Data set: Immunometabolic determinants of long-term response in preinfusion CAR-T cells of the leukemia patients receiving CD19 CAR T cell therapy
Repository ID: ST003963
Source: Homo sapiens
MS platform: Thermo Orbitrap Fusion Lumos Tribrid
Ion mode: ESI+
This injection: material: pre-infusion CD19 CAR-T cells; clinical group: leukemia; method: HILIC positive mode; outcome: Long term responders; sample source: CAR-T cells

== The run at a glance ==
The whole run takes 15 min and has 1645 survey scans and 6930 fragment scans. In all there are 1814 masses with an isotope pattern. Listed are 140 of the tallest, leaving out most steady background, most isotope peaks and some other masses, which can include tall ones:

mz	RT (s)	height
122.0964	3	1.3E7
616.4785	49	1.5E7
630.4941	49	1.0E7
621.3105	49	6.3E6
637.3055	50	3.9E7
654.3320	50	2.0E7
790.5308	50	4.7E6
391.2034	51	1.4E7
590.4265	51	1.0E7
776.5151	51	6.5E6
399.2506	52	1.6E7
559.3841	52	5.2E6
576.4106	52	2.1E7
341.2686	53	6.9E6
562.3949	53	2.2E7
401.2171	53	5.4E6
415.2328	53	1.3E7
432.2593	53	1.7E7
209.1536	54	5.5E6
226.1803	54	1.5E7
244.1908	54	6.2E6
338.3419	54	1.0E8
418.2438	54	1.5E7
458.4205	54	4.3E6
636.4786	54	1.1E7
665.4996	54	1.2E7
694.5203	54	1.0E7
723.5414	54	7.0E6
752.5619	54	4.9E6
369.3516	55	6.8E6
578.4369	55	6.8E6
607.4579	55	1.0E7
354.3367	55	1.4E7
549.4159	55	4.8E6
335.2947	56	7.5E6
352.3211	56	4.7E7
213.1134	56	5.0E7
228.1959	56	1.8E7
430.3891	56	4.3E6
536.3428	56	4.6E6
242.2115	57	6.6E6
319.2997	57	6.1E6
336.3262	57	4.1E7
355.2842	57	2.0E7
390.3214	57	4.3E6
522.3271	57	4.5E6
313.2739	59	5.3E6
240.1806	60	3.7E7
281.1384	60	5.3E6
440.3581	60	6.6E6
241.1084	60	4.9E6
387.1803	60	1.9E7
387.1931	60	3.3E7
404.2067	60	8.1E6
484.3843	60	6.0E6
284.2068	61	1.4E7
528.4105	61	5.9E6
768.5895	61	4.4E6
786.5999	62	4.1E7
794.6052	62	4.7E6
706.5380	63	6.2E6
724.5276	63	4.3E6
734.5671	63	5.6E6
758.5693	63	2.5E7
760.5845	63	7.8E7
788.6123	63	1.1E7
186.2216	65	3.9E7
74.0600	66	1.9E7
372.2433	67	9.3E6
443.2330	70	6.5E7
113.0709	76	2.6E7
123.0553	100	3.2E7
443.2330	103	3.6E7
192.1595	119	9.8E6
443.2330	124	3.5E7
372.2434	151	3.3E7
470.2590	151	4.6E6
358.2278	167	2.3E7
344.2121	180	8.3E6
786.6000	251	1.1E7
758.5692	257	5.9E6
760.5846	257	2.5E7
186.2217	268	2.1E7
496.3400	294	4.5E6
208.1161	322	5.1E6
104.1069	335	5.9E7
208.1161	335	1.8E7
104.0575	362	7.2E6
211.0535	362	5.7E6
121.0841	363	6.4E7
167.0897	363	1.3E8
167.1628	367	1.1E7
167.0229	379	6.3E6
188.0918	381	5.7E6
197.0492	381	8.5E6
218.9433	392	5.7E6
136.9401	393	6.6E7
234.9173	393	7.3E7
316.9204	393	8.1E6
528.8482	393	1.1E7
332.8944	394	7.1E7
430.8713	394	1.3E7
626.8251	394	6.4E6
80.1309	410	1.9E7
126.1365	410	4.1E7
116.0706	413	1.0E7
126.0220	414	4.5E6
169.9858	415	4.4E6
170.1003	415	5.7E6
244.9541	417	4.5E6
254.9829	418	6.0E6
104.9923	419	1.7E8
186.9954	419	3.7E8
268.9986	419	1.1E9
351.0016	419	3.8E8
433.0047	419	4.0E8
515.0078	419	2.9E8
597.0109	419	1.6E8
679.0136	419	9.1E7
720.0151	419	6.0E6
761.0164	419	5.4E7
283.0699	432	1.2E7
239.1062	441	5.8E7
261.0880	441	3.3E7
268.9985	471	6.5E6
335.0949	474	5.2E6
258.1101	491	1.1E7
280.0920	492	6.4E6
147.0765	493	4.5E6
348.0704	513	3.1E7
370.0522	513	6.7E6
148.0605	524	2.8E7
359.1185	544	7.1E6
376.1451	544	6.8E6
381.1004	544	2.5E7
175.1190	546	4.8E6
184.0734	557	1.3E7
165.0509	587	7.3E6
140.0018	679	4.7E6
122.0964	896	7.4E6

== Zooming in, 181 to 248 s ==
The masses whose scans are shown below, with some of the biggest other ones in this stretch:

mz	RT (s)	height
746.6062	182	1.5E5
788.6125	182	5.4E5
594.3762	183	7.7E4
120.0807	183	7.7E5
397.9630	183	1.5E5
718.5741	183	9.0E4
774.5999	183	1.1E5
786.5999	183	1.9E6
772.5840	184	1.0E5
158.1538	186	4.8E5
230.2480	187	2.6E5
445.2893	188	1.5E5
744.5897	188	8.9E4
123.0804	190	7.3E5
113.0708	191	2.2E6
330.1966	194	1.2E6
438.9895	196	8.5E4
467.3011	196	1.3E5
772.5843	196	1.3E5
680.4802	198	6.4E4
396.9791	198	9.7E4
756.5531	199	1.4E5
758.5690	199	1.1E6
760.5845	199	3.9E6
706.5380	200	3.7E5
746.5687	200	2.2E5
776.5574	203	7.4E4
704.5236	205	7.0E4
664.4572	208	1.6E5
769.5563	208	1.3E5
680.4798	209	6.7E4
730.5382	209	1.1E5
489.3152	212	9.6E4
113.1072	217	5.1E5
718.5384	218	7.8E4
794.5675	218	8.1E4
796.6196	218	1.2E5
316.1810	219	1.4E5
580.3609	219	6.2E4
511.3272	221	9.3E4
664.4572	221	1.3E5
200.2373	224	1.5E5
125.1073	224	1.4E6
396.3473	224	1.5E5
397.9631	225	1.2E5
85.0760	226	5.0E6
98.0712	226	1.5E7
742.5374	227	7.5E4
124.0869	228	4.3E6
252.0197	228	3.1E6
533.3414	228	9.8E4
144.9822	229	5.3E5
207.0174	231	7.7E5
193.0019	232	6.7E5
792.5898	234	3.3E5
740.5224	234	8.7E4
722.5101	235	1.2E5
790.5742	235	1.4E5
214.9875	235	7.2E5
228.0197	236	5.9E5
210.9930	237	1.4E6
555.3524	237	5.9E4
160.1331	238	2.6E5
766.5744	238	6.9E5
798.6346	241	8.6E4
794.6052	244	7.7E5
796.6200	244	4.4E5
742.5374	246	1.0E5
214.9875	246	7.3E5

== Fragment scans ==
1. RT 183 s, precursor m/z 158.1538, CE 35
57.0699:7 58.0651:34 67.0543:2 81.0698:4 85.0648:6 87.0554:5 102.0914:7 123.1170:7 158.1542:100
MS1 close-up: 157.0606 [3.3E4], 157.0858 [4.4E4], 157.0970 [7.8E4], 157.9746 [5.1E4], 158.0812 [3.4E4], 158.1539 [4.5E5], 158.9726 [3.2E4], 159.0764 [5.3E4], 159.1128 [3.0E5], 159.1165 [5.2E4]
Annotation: [M+H]+ of C9H19NO; best candidate, uncertain: 2,2,6,6-Tetramethyl-4-piperidinol, CC1(C)CC(O)CC(C)(C)N1.
Possible structures for C9H19NO [M+H]+ (probability):
2,2,6,6-Tetramethyl-4-piperidinol, CC1(C)CC(O)CC(C)(C)N1 (0.57)
other (0.43)
Fragment ions:
57.0699 C4H9+ (C5H11NO lost)
58.0651 C3H8N+ (C6H12O lost)
67.0543 C5H7+
81.0698 C6H9+
85.0648 C5H9O+ (C4H11N lost)
102.0914 C5H12NO+ (C4H8 lost)
123.1170 C9H15+ (H2O + NH3 lost)
158.1542 C9H20NO+ (precursor)

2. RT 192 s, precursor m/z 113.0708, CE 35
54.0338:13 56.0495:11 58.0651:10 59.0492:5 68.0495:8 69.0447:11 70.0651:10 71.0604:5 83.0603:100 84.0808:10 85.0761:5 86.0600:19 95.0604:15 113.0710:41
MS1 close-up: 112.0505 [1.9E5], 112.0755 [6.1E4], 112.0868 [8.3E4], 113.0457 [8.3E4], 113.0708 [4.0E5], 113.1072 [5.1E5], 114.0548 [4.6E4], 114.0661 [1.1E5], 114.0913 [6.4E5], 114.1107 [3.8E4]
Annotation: Ion C5H9N2O+, likely [M+H]+ of C5H8N2O; structure open. The spectrum may be mixed.
Fragment ions:
54.0338 C3H4N+ (C2H5NO lost)
56.0495 C3H6N+ (C2H3NO lost)
58.0651 C3H8N+ (C2HNO lost)
59.0492 C3H7O+ (C2H2N2 lost)
68.0495 C4H6N+ (CH3NO lost)
69.0447 C3H5N2+ (C2H4O lost)
70.0651 C4H8N+ (HNCO lost)
71.0604 C3H7N2+ (C2H2O lost)
83.0603 C4H7N2+ (CH2O lost)
85.0761 C4H9N2+ (CO lost)
86.0600 C4H8NO+ (HCN lost)
95.0604 C5H7N2+ (H2O lost)
113.0710 C5H9N2O+ (precursor)

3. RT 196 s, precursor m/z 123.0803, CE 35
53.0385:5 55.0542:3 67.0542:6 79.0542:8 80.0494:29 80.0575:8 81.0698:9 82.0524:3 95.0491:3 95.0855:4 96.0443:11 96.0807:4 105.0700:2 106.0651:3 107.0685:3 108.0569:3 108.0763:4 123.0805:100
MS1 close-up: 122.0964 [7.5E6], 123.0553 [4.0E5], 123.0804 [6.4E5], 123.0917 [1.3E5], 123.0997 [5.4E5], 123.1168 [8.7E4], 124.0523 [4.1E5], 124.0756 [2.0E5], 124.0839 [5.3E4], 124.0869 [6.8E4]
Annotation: Ion C8H11O+, likely [M+H]+ of C8H10O; structure open. The spectrum may be mixed.

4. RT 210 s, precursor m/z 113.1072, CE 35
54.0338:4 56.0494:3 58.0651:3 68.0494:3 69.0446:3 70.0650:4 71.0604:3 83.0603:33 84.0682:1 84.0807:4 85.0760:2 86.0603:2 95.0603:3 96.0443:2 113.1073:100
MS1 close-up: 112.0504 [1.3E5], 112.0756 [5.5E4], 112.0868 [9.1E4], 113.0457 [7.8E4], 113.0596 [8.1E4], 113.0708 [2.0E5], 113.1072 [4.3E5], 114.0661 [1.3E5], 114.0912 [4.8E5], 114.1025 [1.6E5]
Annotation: Tentatively 1,4-Diazabicyclo[2.2.2]octane, C1CN2CCN1CC2 or a related isomer (C6H12N2, [M+H]+).
Possible structures for C6H12N2 [M+H]+ (probability):
1,4-Diazabicyclo[2.2.2]octane, C1CN2CCN1CC2 (0.39)
other (0.61)
Fragment ions:
54.0338 C3H4N+ (C3H9N lost)
56.0494 C3H6N+ (C3H7N lost)
58.0651 C3H8N+ (C3H5N lost)
68.0494 C4H6N+ (C2H7N lost)
69.0446 C3H5N2+ (C3H8 lost)
70.0650 C4H8N+ (C2H5N lost)
71.0604 C3H7N2+ (C3H6 lost)
83.0603 C4H7N2+ (C2H6 lost)
84.0807 C5H10N+ (CH3N lost)
85.0760 C4H9N2+ (C2H4 lost)
113.1073 C6H13N2+ (precursor)

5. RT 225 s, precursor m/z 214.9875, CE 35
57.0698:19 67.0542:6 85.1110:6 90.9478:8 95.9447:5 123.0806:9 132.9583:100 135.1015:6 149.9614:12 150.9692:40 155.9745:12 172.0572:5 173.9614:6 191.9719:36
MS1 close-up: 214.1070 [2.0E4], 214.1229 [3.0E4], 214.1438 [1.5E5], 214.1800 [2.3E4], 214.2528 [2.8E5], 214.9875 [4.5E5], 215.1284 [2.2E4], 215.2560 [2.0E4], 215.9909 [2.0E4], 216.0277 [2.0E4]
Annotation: Reads as inorganic or metal-containing ion.

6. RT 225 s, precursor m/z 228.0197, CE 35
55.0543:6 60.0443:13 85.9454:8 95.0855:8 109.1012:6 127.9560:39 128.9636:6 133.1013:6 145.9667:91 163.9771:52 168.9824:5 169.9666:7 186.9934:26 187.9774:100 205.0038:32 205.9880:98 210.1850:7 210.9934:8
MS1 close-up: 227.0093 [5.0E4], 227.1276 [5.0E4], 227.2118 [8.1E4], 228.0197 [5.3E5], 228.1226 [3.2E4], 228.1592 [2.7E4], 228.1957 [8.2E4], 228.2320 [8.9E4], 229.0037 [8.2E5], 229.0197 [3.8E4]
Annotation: Reads as inorganic or metal-containing ion.

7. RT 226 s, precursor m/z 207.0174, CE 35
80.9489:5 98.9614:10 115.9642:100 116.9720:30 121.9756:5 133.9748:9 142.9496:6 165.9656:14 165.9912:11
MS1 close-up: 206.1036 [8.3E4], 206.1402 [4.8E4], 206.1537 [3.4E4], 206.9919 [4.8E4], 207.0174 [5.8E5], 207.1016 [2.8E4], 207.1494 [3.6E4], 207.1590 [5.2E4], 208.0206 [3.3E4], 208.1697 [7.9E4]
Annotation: Reads as inorganic or metal-containing ion.

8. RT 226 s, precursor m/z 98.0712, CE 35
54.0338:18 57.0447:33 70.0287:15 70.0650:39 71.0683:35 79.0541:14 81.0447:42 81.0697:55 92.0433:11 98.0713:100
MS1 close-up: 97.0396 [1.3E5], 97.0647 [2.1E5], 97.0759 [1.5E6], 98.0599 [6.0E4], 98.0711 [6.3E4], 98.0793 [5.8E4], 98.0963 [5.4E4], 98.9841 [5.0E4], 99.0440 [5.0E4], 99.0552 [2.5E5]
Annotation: Mass differences fit NH3 to 81.0447. By mass alone: 81.0697 C6H9+, 81.0447 C4H5N2+, 70.0650 C4H8N+, 57.0447 C2H5N2+, 54.0338 C3H4N+. Commonly read as 70.0650 (proline immonium), though other structures fit. No formula scored well. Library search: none. The spectrum may be mixed.

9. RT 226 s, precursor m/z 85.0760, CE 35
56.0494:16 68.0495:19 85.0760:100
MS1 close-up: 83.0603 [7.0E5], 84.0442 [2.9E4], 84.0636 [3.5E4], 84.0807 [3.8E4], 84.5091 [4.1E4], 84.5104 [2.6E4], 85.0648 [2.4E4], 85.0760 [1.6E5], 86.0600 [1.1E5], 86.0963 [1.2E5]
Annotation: Ion formula C4H9N2+; adduct and structure open. A better scan would help confirm this.
Possible structures for C4H8N2 [M+H]+ (probability):
4-aminobutanenitrile, N#CCCCN (0.10)
2-methylpropane-1,3-diimine, CC(C=N)C=N (0.03)
other (0.87)
Fragment ions:
56.0494 C3H6N+ (CH3N lost)
68.0495 C4H6N+ (NH3 lost)
85.0760 C4H9N2+ (precursor)

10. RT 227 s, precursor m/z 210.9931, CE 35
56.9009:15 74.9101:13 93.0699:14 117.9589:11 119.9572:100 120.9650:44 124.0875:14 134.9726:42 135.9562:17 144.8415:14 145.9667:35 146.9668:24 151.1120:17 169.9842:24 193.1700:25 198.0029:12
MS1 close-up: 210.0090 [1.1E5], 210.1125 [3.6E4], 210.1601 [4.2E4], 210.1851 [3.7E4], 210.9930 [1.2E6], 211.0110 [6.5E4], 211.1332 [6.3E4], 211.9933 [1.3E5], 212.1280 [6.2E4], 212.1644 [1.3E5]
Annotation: Reads as inorganic or metal-containing ion.

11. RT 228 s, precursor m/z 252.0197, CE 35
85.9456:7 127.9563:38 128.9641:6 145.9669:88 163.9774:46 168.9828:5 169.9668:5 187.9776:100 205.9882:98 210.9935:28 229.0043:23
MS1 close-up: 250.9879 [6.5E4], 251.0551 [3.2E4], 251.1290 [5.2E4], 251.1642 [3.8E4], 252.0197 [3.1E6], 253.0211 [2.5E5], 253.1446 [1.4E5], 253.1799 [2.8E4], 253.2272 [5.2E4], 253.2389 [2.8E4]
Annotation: Reads as inorganic or metal-containing ion.

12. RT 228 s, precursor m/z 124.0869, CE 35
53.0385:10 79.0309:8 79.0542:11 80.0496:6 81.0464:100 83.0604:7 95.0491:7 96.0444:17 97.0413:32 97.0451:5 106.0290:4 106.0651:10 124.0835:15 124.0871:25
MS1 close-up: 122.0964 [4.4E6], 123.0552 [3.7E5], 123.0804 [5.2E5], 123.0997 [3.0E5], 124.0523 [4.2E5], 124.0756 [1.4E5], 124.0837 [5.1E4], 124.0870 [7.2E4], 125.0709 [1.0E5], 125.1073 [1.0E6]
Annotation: Ion C6H10N3+, likely [M+H]+ of C6H9N3; structure open. The spectrum may be mixed.

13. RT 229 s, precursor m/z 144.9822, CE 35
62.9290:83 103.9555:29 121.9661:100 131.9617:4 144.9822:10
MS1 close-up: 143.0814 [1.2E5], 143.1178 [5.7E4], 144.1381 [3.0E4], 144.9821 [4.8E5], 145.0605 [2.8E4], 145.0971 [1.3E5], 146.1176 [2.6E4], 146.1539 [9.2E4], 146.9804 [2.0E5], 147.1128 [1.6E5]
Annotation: Reads as inorganic or metal-containing ion. A better scan would help confirm this.

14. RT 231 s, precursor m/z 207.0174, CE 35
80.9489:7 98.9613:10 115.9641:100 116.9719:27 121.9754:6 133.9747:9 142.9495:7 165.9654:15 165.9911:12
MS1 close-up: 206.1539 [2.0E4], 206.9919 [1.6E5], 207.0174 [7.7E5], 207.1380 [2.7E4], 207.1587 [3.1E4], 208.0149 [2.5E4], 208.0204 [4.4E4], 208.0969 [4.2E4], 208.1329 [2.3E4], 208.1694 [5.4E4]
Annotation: Reads as inorganic or metal-containing ion.

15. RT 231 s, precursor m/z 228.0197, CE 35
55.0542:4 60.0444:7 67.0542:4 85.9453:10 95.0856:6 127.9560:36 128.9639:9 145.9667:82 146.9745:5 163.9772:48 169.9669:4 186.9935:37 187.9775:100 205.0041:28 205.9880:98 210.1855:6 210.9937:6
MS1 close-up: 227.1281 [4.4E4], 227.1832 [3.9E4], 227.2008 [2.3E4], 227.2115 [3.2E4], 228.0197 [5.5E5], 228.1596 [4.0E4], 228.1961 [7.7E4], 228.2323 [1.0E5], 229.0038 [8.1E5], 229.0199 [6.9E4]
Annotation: Reads as inorganic or metal-containing ion.

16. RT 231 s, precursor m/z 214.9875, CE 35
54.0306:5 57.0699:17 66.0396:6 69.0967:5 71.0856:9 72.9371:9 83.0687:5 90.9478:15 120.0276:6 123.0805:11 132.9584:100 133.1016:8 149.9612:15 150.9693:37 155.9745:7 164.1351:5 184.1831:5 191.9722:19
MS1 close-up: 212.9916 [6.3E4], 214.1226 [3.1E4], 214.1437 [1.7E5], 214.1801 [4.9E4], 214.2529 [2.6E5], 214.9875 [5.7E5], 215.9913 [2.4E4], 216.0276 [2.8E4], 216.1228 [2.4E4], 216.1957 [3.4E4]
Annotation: Reads as inorganic or metal-containing ion.

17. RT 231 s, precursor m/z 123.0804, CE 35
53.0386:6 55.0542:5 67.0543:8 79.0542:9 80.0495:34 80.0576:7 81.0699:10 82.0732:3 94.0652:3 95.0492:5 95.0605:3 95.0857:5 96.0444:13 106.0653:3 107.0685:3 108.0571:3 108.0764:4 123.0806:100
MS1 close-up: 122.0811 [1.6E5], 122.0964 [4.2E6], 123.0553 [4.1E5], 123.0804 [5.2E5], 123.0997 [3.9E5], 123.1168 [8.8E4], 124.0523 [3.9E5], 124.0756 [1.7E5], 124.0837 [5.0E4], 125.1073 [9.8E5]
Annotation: Ion C8H11O+, likely [M+H]+ of C8H10O; structure open. The spectrum may be mixed.

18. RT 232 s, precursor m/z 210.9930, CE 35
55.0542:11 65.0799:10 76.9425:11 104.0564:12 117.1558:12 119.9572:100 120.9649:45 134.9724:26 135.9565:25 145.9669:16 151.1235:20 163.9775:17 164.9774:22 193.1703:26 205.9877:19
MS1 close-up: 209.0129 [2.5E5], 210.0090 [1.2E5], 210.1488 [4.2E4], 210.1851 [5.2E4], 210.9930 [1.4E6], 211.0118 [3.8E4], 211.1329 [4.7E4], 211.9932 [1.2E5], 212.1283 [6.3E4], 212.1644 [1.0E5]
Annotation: Reads as inorganic or metal-containing ion.

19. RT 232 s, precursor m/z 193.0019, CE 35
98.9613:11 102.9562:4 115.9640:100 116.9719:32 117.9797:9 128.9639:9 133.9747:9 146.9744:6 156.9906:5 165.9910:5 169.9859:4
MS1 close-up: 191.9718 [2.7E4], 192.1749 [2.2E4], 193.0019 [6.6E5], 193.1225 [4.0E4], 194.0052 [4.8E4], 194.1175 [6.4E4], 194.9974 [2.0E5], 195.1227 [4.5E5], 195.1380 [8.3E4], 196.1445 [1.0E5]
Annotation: Reads as inorganic or metal-containing ion.

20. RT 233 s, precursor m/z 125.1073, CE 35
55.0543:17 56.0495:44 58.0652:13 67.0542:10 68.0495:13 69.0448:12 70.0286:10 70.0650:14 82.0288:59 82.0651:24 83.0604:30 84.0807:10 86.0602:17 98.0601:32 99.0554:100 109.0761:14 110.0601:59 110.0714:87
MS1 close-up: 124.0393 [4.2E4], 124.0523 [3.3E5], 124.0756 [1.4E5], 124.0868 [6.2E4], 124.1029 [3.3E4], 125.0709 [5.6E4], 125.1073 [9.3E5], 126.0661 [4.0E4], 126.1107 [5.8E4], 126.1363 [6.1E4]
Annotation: Ion formula C7H13N2+; adduct and structure open. A better scan would help confirm this. Much of the strong signal is not assigned to this ion.

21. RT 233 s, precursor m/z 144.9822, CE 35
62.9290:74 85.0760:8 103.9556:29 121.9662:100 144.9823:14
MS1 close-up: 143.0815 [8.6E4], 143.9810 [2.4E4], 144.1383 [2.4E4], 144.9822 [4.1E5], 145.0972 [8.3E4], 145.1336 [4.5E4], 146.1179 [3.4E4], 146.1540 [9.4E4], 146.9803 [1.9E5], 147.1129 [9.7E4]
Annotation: Reads as inorganic or metal-containing ion. A better scan would help confirm this.

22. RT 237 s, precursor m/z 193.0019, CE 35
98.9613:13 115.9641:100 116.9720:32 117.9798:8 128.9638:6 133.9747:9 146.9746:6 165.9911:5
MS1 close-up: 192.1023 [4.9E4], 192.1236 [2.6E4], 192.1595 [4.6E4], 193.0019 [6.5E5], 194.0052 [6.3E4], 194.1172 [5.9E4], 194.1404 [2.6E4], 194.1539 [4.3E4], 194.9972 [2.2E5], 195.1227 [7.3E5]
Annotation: Reads as inorganic or metal-containing ion.

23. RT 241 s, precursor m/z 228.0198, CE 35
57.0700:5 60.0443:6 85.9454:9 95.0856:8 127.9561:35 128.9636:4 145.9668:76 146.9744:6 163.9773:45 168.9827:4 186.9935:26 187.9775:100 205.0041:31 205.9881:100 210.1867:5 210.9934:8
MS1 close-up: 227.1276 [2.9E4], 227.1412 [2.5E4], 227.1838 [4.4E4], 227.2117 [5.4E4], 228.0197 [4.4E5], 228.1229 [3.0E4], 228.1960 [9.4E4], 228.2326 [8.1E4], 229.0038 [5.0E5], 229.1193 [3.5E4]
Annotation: Reads as inorganic or metal-containing ion.

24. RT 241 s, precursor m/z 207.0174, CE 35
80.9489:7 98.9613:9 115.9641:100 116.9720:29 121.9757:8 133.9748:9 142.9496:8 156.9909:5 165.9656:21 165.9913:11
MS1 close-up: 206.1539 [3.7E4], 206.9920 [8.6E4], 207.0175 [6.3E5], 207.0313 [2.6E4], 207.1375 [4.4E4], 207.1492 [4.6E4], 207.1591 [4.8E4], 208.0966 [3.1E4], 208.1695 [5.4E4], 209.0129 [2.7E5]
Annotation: Reads as inorganic or metal-containing ion.

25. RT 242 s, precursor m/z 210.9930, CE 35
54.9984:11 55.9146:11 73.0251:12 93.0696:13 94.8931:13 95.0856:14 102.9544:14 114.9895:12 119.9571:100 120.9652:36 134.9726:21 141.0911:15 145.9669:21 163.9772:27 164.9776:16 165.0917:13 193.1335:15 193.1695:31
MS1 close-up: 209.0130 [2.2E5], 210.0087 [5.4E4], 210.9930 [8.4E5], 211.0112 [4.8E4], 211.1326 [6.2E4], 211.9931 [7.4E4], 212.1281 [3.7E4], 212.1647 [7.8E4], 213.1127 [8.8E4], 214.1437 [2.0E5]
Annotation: Reads as inorganic or metal-containing ion.

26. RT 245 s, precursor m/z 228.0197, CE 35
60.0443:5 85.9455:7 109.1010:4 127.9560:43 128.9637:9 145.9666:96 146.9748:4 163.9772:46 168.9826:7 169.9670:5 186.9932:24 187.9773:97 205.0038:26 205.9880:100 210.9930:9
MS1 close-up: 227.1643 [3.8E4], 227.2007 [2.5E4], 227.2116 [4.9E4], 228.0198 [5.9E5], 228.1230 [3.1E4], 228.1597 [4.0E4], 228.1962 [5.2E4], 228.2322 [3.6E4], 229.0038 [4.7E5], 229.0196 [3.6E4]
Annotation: Reads as inorganic or metal-containing ion.

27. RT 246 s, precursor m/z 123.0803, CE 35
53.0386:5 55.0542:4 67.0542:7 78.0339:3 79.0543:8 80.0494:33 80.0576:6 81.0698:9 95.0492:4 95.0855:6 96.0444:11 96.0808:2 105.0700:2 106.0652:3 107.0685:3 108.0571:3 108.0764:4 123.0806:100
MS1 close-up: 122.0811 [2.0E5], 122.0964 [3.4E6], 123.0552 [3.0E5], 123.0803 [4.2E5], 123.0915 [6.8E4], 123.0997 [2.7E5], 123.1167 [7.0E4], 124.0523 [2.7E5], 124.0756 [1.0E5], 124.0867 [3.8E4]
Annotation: Ion C8H11O+, likely [M+H]+ of C8H10O; structure open. The spectrum may be mixed.

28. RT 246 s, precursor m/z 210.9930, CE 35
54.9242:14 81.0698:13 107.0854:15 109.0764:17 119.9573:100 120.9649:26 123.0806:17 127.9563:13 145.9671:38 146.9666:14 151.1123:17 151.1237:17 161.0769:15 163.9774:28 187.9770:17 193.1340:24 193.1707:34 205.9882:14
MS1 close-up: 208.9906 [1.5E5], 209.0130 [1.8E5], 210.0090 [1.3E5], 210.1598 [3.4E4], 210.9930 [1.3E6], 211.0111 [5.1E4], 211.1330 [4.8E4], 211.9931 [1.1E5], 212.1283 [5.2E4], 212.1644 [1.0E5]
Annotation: Reads as inorganic or metal-containing ion.

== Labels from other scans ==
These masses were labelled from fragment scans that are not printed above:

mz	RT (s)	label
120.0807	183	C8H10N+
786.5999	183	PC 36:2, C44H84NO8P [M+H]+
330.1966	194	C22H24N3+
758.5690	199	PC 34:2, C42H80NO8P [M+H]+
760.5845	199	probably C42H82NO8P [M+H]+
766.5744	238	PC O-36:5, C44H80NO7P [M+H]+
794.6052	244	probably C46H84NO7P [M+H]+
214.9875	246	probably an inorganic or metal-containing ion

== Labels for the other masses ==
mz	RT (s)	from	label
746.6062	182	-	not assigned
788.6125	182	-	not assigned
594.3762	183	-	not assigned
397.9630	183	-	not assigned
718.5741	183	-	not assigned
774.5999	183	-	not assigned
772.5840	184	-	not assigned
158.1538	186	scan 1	tentatively 2,2,6,6-Tetramethyl-4-piperidinol, C9H19NO [M+H]+, usually a lab contaminant
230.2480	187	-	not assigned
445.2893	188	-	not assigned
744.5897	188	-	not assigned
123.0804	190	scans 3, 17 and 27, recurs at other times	probably C8H10O [M+H]+ (the spectrum may be mixed) (perhaps background, or a peak's tail)
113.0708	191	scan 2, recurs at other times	probably C5H8N2O [M+H]+ (the spectrum may be mixed) (perhaps background, or a peak's tail)
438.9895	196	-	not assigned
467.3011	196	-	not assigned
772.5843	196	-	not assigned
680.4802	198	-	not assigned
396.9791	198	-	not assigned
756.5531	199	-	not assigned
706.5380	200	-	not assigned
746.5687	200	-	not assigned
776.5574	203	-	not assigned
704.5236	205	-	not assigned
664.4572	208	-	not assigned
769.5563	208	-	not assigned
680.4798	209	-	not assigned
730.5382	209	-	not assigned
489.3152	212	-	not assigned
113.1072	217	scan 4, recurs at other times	tentatively 1,4-Diazabicyclo[2.2.2]octane or an isomer, C6H12N2 [M+H]+, usually a lab contaminant (perhaps background, or a peak's tail)
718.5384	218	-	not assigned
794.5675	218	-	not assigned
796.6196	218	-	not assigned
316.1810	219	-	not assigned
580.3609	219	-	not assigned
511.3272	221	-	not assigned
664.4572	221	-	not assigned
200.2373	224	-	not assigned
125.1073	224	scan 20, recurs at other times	probably C7H13N2+ (the spectrum may be mixed) (perhaps background, or a peak's tail)
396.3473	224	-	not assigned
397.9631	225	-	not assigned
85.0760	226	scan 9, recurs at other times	probably C4H9N2+ (perhaps background, or a peak's tail)
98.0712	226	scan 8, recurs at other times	not assigned (perhaps background, or a peak's tail)
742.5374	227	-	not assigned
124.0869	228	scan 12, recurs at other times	probably C6H9N3 [M+H]+ (the spectrum may be mixed) (perhaps background, or a peak's tail)
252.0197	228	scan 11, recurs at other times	probably an inorganic or metal-containing ion (perhaps background, or a peak's tail)
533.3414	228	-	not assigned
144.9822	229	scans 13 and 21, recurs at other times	probably an inorganic or metal-containing ion (perhaps background, or a peak's tail)
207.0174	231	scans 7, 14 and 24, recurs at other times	probably an inorganic or metal-containing ion (perhaps background, or a peak's tail)
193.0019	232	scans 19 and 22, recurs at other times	probably an inorganic or metal-containing ion (perhaps background, or a peak's tail)
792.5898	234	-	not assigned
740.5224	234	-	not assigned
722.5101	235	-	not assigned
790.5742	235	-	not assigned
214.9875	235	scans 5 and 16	probably an inorganic or metal-containing ion
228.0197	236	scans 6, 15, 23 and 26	probably an inorganic or metal-containing ion
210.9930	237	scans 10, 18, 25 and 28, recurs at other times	probably an inorganic or metal-containing ion (perhaps background, or a peak's tail)
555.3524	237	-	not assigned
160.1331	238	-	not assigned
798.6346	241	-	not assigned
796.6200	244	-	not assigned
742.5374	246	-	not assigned